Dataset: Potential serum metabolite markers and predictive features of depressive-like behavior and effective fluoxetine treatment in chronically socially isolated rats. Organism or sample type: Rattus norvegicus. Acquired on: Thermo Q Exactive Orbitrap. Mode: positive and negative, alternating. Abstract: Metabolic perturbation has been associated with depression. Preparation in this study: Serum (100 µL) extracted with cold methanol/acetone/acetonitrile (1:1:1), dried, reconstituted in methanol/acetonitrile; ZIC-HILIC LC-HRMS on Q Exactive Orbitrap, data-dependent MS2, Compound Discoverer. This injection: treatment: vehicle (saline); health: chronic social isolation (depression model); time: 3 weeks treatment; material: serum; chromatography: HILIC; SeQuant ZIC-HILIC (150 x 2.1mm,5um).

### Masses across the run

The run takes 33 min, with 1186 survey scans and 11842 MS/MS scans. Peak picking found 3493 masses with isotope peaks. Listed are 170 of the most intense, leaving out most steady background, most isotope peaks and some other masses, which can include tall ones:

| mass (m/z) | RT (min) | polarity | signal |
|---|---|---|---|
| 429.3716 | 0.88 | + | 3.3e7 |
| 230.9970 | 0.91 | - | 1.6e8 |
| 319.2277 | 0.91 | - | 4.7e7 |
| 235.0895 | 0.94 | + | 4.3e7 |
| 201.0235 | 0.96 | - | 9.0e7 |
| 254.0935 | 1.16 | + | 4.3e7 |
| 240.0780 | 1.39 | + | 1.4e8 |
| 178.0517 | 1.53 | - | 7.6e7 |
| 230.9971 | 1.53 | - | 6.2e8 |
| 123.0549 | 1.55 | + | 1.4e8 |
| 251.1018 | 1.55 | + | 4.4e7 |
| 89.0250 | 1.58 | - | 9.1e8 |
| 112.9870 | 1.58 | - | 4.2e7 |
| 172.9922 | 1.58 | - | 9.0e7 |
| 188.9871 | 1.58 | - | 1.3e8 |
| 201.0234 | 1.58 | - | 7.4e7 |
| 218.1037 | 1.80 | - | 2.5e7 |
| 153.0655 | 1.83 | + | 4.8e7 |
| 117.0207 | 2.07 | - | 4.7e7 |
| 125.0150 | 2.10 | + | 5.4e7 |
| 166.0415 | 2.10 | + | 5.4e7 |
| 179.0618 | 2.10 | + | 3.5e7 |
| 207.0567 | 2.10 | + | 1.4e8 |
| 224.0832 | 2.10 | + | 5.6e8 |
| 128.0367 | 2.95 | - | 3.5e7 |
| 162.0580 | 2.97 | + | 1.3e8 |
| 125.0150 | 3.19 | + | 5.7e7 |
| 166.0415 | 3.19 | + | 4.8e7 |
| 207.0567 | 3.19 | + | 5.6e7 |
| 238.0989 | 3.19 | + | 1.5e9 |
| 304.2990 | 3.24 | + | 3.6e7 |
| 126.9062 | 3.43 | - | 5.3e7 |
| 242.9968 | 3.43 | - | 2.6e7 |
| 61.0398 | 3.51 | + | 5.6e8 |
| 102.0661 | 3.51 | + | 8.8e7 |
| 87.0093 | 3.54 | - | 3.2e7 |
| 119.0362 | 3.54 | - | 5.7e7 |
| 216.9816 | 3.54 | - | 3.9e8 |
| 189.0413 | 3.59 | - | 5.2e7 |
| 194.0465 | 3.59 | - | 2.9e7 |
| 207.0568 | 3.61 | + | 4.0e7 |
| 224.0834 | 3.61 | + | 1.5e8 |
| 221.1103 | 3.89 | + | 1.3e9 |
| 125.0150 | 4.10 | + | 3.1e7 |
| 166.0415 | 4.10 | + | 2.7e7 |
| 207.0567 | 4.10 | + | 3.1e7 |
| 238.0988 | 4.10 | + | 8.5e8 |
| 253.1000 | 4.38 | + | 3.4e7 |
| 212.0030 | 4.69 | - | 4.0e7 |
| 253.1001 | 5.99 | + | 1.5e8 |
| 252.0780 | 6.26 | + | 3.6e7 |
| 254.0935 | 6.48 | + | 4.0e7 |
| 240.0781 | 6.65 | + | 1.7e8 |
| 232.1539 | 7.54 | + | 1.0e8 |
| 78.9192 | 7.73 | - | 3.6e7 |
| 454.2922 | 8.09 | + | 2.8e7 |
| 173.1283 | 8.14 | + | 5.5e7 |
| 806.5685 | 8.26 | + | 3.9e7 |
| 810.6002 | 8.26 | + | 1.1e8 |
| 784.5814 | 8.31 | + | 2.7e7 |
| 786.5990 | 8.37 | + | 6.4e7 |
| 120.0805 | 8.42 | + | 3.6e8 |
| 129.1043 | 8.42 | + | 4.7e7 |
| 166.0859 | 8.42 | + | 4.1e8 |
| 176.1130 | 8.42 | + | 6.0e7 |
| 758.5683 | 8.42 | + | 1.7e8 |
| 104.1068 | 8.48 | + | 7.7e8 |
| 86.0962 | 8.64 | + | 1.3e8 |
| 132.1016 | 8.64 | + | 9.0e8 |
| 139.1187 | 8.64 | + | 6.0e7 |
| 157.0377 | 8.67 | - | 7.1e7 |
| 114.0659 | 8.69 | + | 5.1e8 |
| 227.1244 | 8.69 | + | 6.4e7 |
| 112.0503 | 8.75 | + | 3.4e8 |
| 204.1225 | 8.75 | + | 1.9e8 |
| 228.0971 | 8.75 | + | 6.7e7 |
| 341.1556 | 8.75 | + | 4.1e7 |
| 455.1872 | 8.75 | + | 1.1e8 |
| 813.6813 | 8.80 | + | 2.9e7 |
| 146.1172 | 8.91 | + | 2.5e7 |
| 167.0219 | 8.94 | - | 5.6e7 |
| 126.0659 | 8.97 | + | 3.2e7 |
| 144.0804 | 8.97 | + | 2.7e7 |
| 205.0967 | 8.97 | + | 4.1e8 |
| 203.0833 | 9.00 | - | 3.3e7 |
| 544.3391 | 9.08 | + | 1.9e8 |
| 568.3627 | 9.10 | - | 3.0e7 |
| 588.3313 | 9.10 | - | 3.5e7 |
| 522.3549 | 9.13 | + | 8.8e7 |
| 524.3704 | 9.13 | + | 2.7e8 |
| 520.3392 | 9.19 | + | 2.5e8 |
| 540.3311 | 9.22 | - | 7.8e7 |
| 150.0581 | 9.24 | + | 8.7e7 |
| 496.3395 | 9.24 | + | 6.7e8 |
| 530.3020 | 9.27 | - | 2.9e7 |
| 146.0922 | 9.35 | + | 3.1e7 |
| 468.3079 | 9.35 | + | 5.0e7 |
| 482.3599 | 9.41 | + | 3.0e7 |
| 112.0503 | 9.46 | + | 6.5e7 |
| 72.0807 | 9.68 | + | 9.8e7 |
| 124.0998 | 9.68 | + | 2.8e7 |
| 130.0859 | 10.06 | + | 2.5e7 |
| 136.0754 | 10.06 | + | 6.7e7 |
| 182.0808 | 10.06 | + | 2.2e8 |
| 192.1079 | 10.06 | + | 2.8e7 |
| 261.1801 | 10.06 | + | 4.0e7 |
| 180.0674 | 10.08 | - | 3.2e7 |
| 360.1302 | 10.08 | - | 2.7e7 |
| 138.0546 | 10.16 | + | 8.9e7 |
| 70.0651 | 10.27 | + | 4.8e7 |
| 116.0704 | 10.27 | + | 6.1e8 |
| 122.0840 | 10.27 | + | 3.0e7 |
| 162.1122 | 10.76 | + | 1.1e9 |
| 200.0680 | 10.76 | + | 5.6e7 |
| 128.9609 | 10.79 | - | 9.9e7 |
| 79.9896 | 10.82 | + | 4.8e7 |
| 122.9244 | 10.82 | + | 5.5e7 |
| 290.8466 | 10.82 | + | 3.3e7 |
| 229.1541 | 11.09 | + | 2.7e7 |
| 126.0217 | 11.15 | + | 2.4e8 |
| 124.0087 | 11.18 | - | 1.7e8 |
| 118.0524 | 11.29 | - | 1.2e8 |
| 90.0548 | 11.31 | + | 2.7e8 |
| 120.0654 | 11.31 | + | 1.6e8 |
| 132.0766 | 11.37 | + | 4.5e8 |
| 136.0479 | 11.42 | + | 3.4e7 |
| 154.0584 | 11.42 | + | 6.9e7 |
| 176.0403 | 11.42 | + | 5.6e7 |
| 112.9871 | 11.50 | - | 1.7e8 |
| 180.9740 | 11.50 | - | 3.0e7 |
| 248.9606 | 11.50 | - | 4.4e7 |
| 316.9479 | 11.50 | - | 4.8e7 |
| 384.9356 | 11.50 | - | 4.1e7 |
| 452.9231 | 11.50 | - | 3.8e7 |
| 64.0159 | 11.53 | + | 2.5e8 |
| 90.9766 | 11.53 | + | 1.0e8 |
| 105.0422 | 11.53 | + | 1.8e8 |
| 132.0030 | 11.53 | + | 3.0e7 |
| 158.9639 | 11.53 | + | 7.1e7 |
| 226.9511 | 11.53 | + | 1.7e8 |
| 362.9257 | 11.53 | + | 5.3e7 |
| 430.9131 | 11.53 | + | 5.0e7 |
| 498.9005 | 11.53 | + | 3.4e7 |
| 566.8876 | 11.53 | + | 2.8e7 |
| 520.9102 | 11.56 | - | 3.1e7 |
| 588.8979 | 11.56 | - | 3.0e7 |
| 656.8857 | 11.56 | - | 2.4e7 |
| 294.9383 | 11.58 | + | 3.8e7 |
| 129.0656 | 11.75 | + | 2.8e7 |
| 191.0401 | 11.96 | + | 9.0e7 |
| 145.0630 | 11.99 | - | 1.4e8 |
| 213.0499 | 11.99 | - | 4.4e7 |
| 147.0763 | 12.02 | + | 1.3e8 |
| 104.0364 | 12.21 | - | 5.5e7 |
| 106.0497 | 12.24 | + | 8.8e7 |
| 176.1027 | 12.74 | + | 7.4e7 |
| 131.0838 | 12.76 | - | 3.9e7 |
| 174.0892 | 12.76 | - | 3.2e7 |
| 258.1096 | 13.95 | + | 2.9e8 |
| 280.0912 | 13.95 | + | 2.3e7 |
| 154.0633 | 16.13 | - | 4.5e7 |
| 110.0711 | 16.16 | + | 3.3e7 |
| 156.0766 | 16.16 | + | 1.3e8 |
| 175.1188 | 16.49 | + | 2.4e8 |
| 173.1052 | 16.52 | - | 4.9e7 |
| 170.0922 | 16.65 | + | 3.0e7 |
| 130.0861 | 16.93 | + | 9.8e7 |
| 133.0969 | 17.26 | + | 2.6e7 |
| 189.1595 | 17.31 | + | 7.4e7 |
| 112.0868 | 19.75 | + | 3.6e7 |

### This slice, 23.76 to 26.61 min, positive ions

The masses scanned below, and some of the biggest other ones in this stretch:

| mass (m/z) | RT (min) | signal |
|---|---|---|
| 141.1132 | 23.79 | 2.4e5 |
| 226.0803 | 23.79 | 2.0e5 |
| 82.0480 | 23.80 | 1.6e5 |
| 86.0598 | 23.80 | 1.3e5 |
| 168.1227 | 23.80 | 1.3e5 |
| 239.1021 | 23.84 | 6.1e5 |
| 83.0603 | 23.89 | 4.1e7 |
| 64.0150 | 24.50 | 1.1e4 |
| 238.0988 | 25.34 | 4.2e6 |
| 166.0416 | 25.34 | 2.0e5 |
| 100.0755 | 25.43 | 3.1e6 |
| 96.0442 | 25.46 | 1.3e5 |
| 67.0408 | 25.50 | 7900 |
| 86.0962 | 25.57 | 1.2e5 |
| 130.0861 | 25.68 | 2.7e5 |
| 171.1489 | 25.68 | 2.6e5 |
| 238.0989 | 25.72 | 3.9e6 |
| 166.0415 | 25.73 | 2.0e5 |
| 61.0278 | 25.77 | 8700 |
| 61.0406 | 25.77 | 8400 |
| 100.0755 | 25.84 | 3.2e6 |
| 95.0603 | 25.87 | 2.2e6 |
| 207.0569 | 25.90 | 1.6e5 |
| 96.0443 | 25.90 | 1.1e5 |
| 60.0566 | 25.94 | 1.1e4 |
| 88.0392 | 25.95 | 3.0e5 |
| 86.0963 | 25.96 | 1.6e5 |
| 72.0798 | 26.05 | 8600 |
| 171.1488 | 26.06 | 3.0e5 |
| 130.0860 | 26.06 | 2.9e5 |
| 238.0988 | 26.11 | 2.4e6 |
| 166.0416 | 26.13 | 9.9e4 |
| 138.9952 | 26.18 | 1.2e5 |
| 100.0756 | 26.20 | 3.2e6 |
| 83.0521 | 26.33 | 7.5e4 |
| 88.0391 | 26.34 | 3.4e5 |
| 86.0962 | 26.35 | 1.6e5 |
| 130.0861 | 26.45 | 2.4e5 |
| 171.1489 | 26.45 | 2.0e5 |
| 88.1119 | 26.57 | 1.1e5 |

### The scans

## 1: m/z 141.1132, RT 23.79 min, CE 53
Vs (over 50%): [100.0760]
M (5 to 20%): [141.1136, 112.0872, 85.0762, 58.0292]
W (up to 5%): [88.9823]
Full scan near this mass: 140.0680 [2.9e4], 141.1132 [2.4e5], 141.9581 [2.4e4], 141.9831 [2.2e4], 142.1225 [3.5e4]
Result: Ion formula probably C6H13N4+. Much of the strong signal is not assigned to this ion.

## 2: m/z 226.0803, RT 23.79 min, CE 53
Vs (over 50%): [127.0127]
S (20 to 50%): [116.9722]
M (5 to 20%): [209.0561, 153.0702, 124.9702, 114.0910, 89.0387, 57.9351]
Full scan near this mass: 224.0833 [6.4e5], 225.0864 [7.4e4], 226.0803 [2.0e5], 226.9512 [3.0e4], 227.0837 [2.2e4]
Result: The ion is C12H15ClNO+. What was isolated is the M+2 isotope of that ion.

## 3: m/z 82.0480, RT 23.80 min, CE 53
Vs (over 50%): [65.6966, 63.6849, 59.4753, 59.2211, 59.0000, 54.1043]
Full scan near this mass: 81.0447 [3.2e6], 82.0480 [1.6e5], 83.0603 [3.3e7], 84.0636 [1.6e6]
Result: The ion is C4H5N2+. What was isolated is the M+1 isotope of that ion.

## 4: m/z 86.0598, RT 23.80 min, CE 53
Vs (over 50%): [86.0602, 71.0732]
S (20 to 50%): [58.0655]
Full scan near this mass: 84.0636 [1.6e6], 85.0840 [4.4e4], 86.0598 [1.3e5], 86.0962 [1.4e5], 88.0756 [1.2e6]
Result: C4H8NO+; most likely C4H7NO as [M+H]+. No structure assigned. The spectrum may be mixed.

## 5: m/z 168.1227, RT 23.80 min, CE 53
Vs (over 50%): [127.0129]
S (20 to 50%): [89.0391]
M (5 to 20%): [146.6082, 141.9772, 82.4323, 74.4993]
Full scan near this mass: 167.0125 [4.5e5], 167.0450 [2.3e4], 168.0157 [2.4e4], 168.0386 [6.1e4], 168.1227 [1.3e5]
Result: Ion formula probably C6H18NO4+. Another ion of the same compound would help confirm this. Much of the strong signal is not assigned to this ion. The spectrum may be mixed.

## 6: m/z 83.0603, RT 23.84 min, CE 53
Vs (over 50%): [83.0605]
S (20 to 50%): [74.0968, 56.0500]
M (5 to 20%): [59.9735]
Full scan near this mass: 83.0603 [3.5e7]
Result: C4H7N2+; most likely C4H6N2 as [M+H]+. No structure assigned.

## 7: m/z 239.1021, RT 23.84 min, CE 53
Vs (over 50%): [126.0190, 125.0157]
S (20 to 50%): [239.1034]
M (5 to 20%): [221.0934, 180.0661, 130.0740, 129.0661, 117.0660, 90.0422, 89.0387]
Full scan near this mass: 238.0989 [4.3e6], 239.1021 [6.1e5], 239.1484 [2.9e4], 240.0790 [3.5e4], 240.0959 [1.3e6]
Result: The ion is C13H17ClNO+. What was isolated is the M+1 isotope of that ion.

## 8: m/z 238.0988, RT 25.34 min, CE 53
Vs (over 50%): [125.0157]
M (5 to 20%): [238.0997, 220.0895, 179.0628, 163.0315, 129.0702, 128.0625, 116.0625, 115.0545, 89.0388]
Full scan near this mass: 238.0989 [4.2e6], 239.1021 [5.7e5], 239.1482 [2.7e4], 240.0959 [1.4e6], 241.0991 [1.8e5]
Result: Putatively Ketamine (C13H16ClNO, [M+H]+): CNC1(c2ccccc2Cl)CCCCC1=O Regioisomers cannot be ruled out by MS2.
Annotated peaks:
- m/z 89.0388 C7H5+ (loss of C6H12ClNO)
- m/z 115.0545 C9H7+ (loss of C4H10ClNO)
- m/z 125.0157 C7H6Cl+ chlorobenzyl
- m/z 128.0625 C10H8+•
- m/z 129.0702 C10H9+ (loss of C3H8ClNO)
- m/z 163.0315 C10H8Cl+ (loss of C3H9NO)
- m/z 238.0997 precursor

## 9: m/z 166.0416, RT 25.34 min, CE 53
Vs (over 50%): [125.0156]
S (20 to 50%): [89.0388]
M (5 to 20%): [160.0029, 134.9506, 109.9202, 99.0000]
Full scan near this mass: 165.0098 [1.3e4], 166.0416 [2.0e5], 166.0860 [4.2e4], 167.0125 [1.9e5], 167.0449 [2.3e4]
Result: The ion is C9H9ClN+. Class: Benzene and substituted derivatives.
Annotated peaks:
- m/z 89.0388 C7H5+ (loss of C2H4ClN)
- m/z 99.0000 C5H4Cl+ (loss of C4H5N)
- m/z 125.0156 C7H6Cl+ (loss of C2H3N)

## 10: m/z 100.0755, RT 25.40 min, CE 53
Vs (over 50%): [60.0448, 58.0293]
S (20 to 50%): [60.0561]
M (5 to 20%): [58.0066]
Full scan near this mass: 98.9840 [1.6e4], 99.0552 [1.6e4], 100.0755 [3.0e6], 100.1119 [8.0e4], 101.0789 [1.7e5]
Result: The ion is C5H10NO+.
Annotated peaks:
- m/z 58.0293 C2H4NO+ (loss of C3H6)
- m/z 60.0448 C2H6NO+ (loss of C3H4)

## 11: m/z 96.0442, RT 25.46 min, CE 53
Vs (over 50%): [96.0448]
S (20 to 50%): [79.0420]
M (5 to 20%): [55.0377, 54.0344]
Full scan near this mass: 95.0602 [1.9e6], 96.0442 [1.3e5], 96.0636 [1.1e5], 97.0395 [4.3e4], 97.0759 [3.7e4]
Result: The ion is C5H6NO+. May be an in-source fragment.
Annotated peaks:
- m/z 54.0344 C3H4N+ (loss of C2H2O)
- m/z 79.0420 C5H5N+•
- m/z 96.0448 precursor

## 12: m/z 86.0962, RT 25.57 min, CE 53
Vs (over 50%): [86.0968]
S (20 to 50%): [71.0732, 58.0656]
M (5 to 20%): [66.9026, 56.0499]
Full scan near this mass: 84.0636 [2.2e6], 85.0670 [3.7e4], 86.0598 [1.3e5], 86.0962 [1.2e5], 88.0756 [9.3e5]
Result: The ion is C5H12N+.
Annotated peaks:
- m/z 56.0499 C3H6N+ (loss of C2H6)
- m/z 58.0656 C3H8N+ (loss of C2H4)
- m/z 86.0968 precursor

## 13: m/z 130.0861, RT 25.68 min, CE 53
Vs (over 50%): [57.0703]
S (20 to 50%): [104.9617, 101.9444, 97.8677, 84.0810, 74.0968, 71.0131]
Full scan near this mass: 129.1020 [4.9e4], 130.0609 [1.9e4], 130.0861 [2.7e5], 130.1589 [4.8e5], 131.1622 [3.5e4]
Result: C6H12NO2+; most likely C6H11NO2 as [M+H]+. No structure assigned.
Annotated peaks:
- m/z 57.0703 C4H9+ (loss of C2H3NO2)
- m/z 71.0131 C3H3O2+ (loss of C3H9N)
- m/z 74.0968 C4H12N+ (loss of C2O2)
- m/z 84.0810 C5H10N+ (loss of CH2O2)
Ranked candidates for C6H11NO2 [M+H]+:
- Pipecolic acid, O=C(O)C1CCCCN1: 0.21
- 2-imino-4-methylpentanoic acid, CC(C)CC(=N)C(=O)O: 0.03
- other: 0.76

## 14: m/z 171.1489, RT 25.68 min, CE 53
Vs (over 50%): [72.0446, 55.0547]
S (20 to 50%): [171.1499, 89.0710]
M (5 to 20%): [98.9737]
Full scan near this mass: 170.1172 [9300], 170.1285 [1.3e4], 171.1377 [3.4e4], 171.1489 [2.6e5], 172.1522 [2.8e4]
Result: C9H19N2O+; most likely C9H18N2O as [M+H]+. No structure assigned.
Annotated peaks:
- m/z 55.0547 C4H7+ (loss of C5H12N2O)
- m/z 72.0446 C3H6NO+ (loss of C6H13N)
- m/z 89.0710 C3H9N2O+ (loss of C6H10)
- m/z 171.1499 precursor
Ranked candidates for C9H18N2O [M+H]+:
- 3-Cyclohexyl-1,1-dimethylurea, CN(C)C(=O)NC1CCCCC1: 0.33
- N,N,4,4,6-pentamethyl-5,6-dihydro-1,3-oxazin-2-amine, CC1CC(C)(C)N=C(N(C)C)O1: 0.05
- other: 0.62

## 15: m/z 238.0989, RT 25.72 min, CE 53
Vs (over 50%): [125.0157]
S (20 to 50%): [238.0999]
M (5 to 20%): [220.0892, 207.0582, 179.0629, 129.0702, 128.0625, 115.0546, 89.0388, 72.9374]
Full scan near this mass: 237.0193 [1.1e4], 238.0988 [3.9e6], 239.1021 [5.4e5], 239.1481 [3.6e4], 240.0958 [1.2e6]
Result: The ion is C13H17ClNO+. Class: Benzene and substituted derivatives.
Annotated peaks:
- m/z 89.0388 C7H5+ (loss of C6H12ClNO)
- m/z 115.0546 C9H7+ (loss of C4H10ClNO)
- m/z 125.0157 C7H6Cl+ (loss of C6H11NO)
- m/z 128.0625 C10H8+•
- m/z 129.0702 C10H9+ (loss of C3H8ClNO)
- m/z 179.0629 C11H12Cl+ (loss of C2H5NO)
- m/z 207.0582 C12H12ClO+ (loss of CH5N)
- m/z 220.0892 C13H15ClN+ (loss of H2O)
- m/z 238.0999 precursor

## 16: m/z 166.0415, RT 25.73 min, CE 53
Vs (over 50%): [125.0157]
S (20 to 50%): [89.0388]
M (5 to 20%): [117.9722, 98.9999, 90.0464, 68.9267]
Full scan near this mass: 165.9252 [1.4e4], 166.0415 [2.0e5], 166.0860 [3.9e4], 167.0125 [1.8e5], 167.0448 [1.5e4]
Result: The ion is C9H9ClN+.
Annotated peaks:
- m/z 89.0388 C7H5+ (loss of C2H4ClN)
- m/z 90.0464 C7H6+•
- m/z 98.9999 C5H4Cl+ (loss of C4H5N)
- m/z 125.0157 C7H6Cl+ (loss of C2H3N)

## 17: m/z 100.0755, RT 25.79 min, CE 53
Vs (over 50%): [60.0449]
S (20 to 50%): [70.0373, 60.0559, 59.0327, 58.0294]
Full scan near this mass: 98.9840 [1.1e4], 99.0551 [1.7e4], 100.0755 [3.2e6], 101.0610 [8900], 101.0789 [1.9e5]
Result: The ion is C5H10NO+.
Annotated peaks:
- m/z 58.0294 C2H4NO+ (loss of C3H6)
- m/z 60.0449 C2H6NO+ (loss of C3H4)

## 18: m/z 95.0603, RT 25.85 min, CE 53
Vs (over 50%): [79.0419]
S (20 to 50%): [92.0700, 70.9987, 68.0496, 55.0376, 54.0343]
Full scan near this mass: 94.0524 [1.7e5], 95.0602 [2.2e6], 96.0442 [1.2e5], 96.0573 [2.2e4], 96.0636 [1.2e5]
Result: The ion is C5H7N2+.
Annotated peaks:
- m/z 54.0343 C3H4N+ (loss of C2H3N)
- m/z 68.0496 C4H6N+ (loss of HCN)
- m/z 79.0419 C5H5N+•

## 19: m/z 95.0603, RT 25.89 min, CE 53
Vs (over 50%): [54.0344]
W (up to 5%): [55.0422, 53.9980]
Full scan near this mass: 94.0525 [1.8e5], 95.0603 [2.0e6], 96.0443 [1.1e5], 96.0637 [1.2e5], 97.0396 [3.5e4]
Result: The ion is C5H7N2+.
Annotated peaks:
- m/z 54.0344 C3H4N+ (loss of C2H3N)

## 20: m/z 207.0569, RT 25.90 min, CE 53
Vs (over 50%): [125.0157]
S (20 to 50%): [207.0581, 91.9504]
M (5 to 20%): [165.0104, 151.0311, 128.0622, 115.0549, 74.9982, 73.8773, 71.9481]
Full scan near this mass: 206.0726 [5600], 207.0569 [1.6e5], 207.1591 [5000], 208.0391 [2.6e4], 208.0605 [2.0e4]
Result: Ion formula probably C12H12ClO+.
Annotated peaks:
- m/z 115.0549 C9H7+ (loss of C3H5ClO)
- m/z 125.0157 C7H6Cl+ (loss of C5H6O)
- m/z 128.0622 C10H8+•
- m/z 151.0311 C9H8Cl+ (loss of C3H4O)
- m/z 165.0104 C9H6ClO+ (loss of C3H6)
- m/z 207.0581 precursor

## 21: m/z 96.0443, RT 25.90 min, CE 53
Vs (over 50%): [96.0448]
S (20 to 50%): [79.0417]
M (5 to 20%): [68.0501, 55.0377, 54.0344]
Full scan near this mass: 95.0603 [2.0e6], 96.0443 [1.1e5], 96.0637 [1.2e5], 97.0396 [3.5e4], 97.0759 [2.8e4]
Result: The ion is C5H6NO+. May be an in-source fragment.
Annotated peaks:
- m/z 54.0344 C3H4N+ (loss of C2H2O)
- m/z 68.0501 C4H6N+ (loss of CO)
- m/z 79.0417 C5H5N+•
- m/z 96.0448 precursor

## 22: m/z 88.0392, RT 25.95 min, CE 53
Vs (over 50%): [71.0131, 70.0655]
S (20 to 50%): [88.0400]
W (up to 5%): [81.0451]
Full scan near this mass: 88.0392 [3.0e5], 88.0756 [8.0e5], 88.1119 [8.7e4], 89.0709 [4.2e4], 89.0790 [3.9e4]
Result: The ion is C3H6NO2+.
Annotated peaks:
- m/z 71.0131 C3H3O2+ (loss of NH3)
- m/z 88.0400 precursor

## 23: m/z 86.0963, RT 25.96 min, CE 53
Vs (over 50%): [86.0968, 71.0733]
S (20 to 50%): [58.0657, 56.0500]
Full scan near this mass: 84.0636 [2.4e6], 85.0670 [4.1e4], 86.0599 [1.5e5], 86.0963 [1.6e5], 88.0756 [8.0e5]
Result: The ion is C5H12N+.
Annotated peaks:
- m/z 56.0500 C3H6N+ (loss of C2H6)
- m/z 58.0657 C3H8N+ (loss of C2H4)
- m/z 86.0968 precursor

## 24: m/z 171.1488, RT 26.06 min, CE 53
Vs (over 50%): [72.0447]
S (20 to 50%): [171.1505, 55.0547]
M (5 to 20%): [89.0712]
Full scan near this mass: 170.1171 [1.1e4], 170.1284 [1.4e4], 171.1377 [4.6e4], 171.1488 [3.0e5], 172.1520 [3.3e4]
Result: C9H19N2O+; most likely C9H18N2O as [M+H]+. No structure assigned.
Annotated peaks:
- m/z 55.0547 C4H7+ (loss of C5H12N2O)
- m/z 72.0447 C3H6NO+ (loss of C6H13N)
- m/z 89.0712 C3H9N2O+ (loss of C6H10)
- m/z 171.1505 precursor
Ranked candidates for C9H18N2O [M+H]+:
- 3-Cyclohexyl-1,1-dimethylurea, CN(C)C(=O)NC1CCCCC1: 0.33
- N,N,4,4,6-pentamethyl-5,6-dihydro-1,3-oxazin-2-amine, CC1CC(C)(C)N=C(N(C)C)O1: 0.05
- other: 0.62

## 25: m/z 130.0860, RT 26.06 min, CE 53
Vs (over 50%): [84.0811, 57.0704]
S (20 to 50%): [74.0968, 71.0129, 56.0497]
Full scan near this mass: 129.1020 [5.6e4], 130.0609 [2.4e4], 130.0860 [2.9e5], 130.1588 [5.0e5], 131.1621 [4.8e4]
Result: The ion is C6H12NO2+.
Annotated peaks:
- m/z 56.0497 C3H6N+ (loss of C3H6O2)
- m/z 57.0704 C4H9+ (loss of C2H3NO2)
- m/z 71.0129 C3H3O2+ (loss of C3H9N)
- m/z 74.0968 C4H12N+ (loss of C2O2)
- m/z 84.0811 C5H10N+ (loss of CH2O2)
Ranked candidates for C6H11NO2 [M+H]+:
- Pipecolic acid, O=C(O)C1CCCCN1: 0.34
- other: 0.66

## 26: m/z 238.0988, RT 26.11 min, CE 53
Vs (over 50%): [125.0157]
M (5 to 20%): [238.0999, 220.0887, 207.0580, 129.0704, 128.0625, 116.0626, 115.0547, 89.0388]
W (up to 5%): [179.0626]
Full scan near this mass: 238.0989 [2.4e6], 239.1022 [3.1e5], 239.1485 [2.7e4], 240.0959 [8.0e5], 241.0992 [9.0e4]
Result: Level 2: Ketamine | C13H16ClNO | [M+H]+ | CNC1(c2ccccc2Cl)CCCCC1=O. Compound class: Benzene and substituted derivatives.
Annotated peaks:
- m/z 89.0388 C7H5+ (loss of C6H12ClNO)
- m/z 115.0547 C9H7+ (loss of C4H10ClNO)
- m/z 125.0157 C7H6Cl+ chlorobenzyl
- m/z 128.0625 C10H8+•
- m/z 129.0704 C10H9+ (loss of C3H8ClNO)
- m/z 238.0999 precursor

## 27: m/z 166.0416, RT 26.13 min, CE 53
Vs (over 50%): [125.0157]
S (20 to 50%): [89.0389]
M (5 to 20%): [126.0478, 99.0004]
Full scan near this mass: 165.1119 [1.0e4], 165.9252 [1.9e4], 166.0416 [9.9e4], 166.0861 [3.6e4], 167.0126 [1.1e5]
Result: The ion is C9H9ClN+. Class: Benzene and substituted derivatives.
Annotated peaks:
- m/z 89.0389 C7H5+ (loss of C2H4ClN)
- m/z 99.0004 C5H4Cl+ (loss of C4H5N)
- m/z 125.0157 C7H6Cl+ (loss of C2H3N)

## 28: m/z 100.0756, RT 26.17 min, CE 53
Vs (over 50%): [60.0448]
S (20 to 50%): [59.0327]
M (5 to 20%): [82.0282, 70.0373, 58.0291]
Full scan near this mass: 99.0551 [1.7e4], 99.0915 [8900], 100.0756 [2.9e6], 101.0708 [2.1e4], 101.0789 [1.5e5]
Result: The ion is C5H10NO+.
Annotated peaks:
- m/z 58.0291 C2H4NO+ (loss of C3H6)
- m/z 60.0448 C2H6NO+ (loss of C3H4)

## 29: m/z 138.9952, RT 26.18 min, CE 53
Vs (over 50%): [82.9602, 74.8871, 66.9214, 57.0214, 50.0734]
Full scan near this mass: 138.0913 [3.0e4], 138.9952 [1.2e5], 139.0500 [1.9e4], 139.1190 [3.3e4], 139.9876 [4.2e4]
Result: Likely inorganic or metal-containing ion.

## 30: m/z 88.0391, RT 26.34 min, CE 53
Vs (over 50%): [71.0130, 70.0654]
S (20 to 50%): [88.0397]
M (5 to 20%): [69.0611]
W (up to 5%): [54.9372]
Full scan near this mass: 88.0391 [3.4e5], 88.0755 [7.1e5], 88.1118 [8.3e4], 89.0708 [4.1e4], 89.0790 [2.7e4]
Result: The ion is C3H6NO2+.
Annotated peaks:
- m/z 71.0130 C3H3O2+ (loss of NH3)
- m/z 88.0397 precursor

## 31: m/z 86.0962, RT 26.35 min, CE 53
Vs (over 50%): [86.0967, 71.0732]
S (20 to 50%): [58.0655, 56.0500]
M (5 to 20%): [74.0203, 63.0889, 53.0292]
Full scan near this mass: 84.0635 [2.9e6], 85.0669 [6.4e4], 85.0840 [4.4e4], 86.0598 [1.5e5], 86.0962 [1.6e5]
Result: The ion is C5H12N+. Class: Organonitrogen compounds.
Annotated peaks:
- m/z 56.0500 C3H6N+ (loss of C2H6)
- m/z 58.0655 C3H8N+ (loss of C2H4)
- m/z 86.0967 precursor

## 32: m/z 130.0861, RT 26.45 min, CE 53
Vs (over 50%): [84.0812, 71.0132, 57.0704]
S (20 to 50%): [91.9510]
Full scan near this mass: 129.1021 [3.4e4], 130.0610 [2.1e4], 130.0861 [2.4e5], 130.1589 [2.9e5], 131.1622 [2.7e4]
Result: The ion is C6H12NO2+.
Annotated peaks:
- m/z 57.0704 C4H9+ (loss of C2H3NO2)
- m/z 71.0132 C3H3O2+ (loss of C3H9N)
- m/z 84.0812 C5H10N+ (loss of CH2O2)
Ranked candidates for C6H11NO2 [M+H]+:
- Pipecolic acid, O=C(O)C1CCCCN1: 0.10
- other: 0.90

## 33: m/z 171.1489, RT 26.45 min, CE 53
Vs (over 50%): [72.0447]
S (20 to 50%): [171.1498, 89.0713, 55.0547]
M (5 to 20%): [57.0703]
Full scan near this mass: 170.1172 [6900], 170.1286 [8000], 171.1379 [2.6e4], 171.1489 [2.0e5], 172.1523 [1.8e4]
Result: C9H19N2O+; most likely C9H18N2O as [M+H]+. No structure assigned.
Annotated peaks:
- m/z 55.0547 C4H7+ (loss of C5H12N2O)
- m/z 57.0703 C4H9+ (loss of C5H10N2O)
- m/z 72.0447 C3H6NO+ (loss of C6H13N)
- m/z 89.0713 C3H9N2O+ (loss of C6H10)
- m/z 171.1498 precursor
Ranked candidates for C9H18N2O [M+H]+:
- 3-Cyclohexyl-1,1-dimethylurea, CN(C)C(=O)NC1CCCCC1: 0.10
- N,N,4,4,6-pentamethyl-5,6-dihydro-1,3-oxazin-2-amine, CC1CC(C)(C)N=C(N(C)C)O1: 0.09
- other: 0.81

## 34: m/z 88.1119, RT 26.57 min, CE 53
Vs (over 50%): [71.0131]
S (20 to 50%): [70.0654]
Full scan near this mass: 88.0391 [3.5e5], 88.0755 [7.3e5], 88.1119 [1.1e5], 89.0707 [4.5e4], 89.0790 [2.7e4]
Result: The ion is C5H14N+. This scan alone may not settle the call. The spectrum may be mixed.

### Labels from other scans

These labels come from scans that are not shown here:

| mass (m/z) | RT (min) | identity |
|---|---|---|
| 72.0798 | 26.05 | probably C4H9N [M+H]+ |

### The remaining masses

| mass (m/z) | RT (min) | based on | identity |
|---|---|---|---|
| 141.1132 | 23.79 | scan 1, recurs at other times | tentatively C6H13N4+ (the spectrum may be mixed) (perhaps background, or a peak's tail) |
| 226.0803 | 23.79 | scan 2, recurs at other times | perhaps an isotope peak of C12H15ClNO+ (perhaps background, or a peak's tail) |
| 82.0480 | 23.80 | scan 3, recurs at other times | perhaps an isotope peak of C4H5N2+ (perhaps background, or a peak's tail) |
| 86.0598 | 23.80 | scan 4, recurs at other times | probably C4H7NO [M+H]+ (the spectrum may be mixed) (perhaps background, or a peak's tail) |
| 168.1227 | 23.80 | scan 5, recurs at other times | tentatively C6H18NO4+ (the spectrum may be mixed) (perhaps background, or a peak's tail) |
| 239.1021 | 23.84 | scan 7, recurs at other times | perhaps an isotope peak of C13H17ClNO+ (perhaps background, or a peak's tail) |
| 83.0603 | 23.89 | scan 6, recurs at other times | probably C4H6N2 [M+H]+ (perhaps background, or a peak's tail) |
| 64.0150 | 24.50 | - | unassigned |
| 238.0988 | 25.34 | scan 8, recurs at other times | putatively Ketamine, C13H16ClNO [M+H]+ (perhaps background, or a peak's tail) |
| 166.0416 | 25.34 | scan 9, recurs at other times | C9H9ClN+ (perhaps background, or a peak's tail) |
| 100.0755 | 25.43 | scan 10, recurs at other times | C5H10NO+ (perhaps background, or a peak's tail) |
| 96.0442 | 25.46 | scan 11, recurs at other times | C5H6NO+ (perhaps background, or a peak's tail) |
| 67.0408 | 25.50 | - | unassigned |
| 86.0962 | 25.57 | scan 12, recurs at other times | C5H12N+ (perhaps background, or a peak's tail) |
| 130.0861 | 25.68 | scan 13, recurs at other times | probably C6H11NO2 [M+H]+ (perhaps background, or a peak's tail) |
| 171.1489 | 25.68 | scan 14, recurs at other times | probably C9H18N2O [M+H]+ (perhaps background, or a peak's tail) |
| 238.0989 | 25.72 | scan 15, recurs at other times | C13H17ClNO+ (perhaps background, or a peak's tail) |
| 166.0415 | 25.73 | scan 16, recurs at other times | C9H9ClN+ (perhaps background, or a peak's tail) |
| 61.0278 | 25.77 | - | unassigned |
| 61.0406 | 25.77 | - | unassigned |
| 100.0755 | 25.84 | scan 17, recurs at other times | C5H10NO+ (perhaps background, or a peak's tail) |
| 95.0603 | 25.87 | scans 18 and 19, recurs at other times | C5H7N2+ (perhaps background, or a peak's tail) |
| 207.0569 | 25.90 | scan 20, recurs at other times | tentatively C12H12ClO+ (perhaps background, or a peak's tail) |
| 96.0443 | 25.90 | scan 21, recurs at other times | C5H6NO+ (perhaps background, or a peak's tail) |
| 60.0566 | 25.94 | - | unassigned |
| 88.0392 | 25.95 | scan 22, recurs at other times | C3H6NO2+ (perhaps background, or a peak's tail) |
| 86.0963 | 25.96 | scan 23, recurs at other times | C5H12N+ (perhaps background, or a peak's tail) |
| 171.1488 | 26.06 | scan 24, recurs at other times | probably C9H18N2O [M+H]+ (perhaps background, or a peak's tail) |
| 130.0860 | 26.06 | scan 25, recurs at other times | C6H12NO2+ (perhaps background, or a peak's tail) |
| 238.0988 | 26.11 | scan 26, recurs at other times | putatively Ketamine, C13H16ClNO [M+H]+ (perhaps background, or a peak's tail) |
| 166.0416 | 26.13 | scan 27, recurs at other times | C9H9ClN+ (perhaps background, or a peak's tail) |
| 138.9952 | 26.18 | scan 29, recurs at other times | probably an inorganic or metal-containing ion (perhaps background, or a peak's tail) |
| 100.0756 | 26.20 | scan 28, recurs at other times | C5H10NO+ (perhaps background, or a peak's tail) |
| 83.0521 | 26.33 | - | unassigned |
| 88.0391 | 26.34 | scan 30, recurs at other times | C3H6NO2+ (perhaps background, or a peak's tail) |
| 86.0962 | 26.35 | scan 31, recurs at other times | C5H12N+ (perhaps background, or a peak's tail) |
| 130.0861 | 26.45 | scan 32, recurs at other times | C6H12NO2+ (perhaps background, or a peak's tail) |
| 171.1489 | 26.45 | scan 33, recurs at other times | probably C9H18N2O [M+H]+ (perhaps background, or a peak's tail) |
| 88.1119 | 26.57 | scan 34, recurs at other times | probably C5H14N+ (the spectrum may be mixed) (perhaps background, or a peak's tail) |